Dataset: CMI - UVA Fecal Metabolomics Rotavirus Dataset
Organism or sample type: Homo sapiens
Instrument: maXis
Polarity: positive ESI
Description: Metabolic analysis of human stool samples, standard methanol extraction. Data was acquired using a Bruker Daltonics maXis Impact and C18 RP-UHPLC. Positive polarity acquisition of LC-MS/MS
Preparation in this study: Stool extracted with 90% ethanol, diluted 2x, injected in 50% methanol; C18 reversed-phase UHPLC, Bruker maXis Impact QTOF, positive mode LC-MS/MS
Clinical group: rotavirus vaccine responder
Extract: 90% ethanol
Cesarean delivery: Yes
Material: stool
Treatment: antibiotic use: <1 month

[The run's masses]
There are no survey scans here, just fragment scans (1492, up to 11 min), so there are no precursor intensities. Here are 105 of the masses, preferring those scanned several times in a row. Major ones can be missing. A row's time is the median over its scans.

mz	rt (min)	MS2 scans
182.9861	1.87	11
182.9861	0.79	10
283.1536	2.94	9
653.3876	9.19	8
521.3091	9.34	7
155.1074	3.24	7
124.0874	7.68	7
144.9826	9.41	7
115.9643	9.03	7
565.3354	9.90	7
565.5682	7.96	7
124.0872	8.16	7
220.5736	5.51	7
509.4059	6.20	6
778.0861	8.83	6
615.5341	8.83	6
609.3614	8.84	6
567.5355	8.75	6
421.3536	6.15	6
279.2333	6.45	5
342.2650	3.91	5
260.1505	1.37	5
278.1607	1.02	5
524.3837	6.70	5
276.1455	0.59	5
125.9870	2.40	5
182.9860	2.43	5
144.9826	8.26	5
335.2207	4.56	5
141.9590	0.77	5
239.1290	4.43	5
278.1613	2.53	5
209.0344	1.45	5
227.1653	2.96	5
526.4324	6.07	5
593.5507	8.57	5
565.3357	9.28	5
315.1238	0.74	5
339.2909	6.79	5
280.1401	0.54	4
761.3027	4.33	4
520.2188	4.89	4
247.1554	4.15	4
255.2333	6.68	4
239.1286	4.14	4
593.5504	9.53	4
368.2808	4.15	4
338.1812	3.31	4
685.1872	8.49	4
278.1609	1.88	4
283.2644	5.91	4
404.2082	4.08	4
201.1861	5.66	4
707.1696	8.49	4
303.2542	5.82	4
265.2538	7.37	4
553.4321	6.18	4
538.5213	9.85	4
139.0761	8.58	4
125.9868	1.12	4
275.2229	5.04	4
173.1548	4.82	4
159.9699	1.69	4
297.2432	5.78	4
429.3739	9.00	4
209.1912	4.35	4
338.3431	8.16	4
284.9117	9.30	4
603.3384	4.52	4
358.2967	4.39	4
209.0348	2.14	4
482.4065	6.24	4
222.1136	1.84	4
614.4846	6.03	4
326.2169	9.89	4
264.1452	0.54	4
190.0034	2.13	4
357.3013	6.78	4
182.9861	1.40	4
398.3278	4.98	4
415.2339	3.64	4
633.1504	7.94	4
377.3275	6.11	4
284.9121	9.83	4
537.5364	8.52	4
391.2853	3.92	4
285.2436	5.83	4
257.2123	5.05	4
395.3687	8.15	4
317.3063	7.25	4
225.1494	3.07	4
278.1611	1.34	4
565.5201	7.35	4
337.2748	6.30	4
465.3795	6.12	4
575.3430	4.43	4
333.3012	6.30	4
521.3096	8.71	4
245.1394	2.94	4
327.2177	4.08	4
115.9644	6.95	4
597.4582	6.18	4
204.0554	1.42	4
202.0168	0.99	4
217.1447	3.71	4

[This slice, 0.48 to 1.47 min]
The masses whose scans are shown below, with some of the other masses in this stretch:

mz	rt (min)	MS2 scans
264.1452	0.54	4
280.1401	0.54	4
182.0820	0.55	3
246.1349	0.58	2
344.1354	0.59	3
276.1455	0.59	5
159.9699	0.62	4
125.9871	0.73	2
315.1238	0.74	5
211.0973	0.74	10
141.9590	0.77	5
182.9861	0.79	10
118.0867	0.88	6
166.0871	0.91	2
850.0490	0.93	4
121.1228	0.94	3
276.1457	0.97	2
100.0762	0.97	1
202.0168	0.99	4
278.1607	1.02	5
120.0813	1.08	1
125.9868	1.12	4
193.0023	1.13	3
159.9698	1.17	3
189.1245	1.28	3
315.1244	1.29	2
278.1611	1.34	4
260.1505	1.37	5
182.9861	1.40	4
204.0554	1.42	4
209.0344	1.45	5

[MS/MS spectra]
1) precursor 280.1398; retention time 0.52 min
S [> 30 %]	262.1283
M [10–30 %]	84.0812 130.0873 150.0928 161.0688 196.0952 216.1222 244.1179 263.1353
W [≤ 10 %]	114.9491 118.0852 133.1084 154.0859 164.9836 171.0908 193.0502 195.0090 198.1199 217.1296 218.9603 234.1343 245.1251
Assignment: Composition C11H22NO7+; not identified further. A better scan would help confirm this.

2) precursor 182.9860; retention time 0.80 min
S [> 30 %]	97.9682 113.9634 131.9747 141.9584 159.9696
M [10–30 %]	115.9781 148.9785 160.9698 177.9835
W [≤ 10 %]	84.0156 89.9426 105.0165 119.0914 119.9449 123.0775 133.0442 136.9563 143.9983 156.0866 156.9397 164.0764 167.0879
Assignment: Likely inorganic or metal-containing ion.

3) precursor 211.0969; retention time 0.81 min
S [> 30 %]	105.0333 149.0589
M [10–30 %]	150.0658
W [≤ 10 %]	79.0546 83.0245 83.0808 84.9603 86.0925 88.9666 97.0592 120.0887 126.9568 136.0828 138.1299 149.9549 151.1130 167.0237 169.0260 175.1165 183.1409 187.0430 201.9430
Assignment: Composition C11H15O4+; not identified further. A better scan would help confirm this.

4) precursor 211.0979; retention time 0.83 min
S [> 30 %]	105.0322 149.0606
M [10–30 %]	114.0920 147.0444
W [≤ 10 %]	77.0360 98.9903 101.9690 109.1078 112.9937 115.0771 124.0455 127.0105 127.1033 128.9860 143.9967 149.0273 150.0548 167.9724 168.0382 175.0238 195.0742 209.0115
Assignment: Best ion formula, uncertain: C11H15O4+.

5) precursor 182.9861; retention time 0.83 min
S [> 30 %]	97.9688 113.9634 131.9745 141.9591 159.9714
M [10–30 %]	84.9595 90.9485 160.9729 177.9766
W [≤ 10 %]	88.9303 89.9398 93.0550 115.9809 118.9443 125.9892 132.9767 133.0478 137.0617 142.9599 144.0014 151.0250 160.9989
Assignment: Likely inorganic or metal-containing ion.

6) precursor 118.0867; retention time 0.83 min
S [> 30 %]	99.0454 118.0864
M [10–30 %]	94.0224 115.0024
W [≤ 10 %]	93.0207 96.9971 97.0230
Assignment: Best ion formula, uncertain: C5H12NO2+.

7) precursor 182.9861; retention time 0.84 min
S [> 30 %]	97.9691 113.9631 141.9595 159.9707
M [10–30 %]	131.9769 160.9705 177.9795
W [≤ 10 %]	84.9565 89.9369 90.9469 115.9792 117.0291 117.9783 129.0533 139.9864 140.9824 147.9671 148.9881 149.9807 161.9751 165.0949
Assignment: Likely inorganic or metal-containing ion.

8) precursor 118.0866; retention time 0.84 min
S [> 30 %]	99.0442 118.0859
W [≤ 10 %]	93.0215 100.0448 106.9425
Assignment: Composition C5H12NO2+; not identified further.

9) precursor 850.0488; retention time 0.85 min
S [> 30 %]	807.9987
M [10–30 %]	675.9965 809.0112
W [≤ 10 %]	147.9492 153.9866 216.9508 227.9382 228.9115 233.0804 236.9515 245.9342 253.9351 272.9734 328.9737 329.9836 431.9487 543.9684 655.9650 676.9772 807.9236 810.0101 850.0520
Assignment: Best ion formula, uncertain: C36H25KN7O10S3+.
Fragment ions:
228.9115 C3HO8S2+
807.9987 C33H19KN7O10S3+ (loss of C3H6)
809.0112 C33H20KN7O10S3+•
850.0520 precursor

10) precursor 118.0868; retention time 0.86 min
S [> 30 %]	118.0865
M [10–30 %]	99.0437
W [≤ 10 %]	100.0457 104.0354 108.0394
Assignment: Best ion formula, uncertain: C5H12NO2+.

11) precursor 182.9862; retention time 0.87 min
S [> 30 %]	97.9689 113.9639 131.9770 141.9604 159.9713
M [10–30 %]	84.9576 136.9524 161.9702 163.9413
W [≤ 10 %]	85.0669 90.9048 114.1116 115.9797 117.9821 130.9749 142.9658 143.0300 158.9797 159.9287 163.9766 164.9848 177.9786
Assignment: Likely inorganic or metal-containing ion.

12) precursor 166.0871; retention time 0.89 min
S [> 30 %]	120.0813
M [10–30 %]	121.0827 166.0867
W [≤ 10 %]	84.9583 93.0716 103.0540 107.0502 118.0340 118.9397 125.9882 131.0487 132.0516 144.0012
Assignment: [M+H]+ of C9H11NO2, probably Phenylalanine, NC(Cc1ccccc1)C(=O)O. A better scan would help confirm this.
Ranked candidates for C9H11NO2 [M+H]+:
Phenylalanine, NC(Cc1ccccc1)C(=O)O, p=0.78
other, p=0.22
Fragment ions:
103.0540 C8H7+ (loss of CH5NO2)
107.0502 C7H7O+ (loss of C2H5NO)
120.0813 C8H10N+ phenylalanine immonium
131.0487 C9H7O+ (loss of H2O + NH3)
166.0867 precursor

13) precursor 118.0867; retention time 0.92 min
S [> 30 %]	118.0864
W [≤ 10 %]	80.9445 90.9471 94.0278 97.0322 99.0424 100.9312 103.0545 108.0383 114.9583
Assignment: Best ion formula, uncertain: C5H12NO2+.

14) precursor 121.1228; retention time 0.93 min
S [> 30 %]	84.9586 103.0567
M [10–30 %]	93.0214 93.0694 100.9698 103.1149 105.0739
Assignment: Best ion formula, uncertain: C6H17O2+. This ion alone may not settle the call.

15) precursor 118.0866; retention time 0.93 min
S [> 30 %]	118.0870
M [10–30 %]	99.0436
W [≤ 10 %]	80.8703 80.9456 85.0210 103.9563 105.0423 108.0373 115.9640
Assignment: Best ion formula, uncertain: C5H12NO2+.

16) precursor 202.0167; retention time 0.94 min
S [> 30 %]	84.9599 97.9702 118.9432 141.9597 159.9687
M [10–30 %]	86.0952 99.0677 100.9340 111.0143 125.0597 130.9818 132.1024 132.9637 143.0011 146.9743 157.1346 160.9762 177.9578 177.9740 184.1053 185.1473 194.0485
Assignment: Precursor loses C3H6 to 159.9687.

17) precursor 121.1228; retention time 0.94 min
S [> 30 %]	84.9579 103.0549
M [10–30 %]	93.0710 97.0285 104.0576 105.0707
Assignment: Best ion formula, uncertain: C6H17O2+. This ion alone may not settle the call.

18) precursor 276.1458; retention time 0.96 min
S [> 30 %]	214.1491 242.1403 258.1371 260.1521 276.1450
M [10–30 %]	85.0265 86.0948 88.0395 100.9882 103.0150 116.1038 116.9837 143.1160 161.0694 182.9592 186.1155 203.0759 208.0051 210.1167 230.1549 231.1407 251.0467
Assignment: Composition C12H22NO6+; not identified further. A better scan would help confirm this. Some main peaks are unassigned, so the spectrum may be mixed.

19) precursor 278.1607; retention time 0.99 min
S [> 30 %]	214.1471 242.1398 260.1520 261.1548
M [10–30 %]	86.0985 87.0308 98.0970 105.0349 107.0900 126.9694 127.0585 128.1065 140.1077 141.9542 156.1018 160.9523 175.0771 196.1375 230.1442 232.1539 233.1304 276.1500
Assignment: Best ion formula, uncertain: C12H24NO6+.

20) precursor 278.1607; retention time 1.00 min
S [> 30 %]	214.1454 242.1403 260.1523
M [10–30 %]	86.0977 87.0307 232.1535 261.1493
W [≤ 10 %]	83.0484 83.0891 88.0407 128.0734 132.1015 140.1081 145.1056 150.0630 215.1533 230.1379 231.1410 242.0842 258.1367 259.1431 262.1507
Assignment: Best ion formula, uncertain: C12H24NO6+. A better scan would help confirm this.

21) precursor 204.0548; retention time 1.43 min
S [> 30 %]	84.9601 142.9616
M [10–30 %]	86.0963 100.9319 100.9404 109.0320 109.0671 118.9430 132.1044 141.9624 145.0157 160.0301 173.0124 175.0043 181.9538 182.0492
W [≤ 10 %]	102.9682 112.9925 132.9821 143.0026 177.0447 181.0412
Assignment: Precursor loses CH5N to 173.0124.

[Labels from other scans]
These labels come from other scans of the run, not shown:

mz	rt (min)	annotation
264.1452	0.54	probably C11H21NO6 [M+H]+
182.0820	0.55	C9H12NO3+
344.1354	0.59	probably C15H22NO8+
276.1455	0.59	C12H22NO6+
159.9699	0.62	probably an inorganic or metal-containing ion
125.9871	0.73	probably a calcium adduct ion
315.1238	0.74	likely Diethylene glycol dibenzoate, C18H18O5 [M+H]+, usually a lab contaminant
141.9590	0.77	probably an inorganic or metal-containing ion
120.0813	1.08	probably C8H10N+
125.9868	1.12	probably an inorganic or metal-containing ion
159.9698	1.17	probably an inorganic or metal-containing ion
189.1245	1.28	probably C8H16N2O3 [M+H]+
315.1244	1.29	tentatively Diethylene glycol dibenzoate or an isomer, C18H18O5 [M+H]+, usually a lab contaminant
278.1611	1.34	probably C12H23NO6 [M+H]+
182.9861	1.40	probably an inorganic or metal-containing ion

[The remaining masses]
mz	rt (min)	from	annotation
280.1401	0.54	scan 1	probably C11H22NO7+
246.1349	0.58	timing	probably [M+H-H2O]+ of the molecule that gives 264.1452 (C11H21NO6)
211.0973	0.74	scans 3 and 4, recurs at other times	probably C11H15O4+ (perhaps background, or a peak's tail)
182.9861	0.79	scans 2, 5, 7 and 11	probably an inorganic or metal-containing ion
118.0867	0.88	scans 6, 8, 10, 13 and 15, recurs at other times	tentatively C5H12NO2+ (perhaps background, or a peak's tail)
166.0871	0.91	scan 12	likely Phenylalanine, C9H11NO2 [M+H]+
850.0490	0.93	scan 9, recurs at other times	tentatively C36H25KN7O10S3+ (perhaps background, or a peak's tail)
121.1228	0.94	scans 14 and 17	tentatively C6H17O2+
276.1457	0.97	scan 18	probably C12H22NO6+ (the spectrum may be mixed)
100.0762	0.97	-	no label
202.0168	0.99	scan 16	no label
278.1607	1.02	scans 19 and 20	tentatively C12H24NO6+
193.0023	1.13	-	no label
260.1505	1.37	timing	probably [M+H-H2O]+ of the molecule that gives 278.1611 (C12H23NO6)
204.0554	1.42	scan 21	no label
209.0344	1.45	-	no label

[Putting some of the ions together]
- At 0.54 min, 2 masses probably come from one molecule, C11H21NO6: 264.1452 [M+H]+ and 246.1349 [M+H-H2O]+.
- At 1.34 min, 2 masses probably come from one molecule, C12H23NO6: 278.1611 [M+H]+ and 260.1505 [M+H-H2O]+.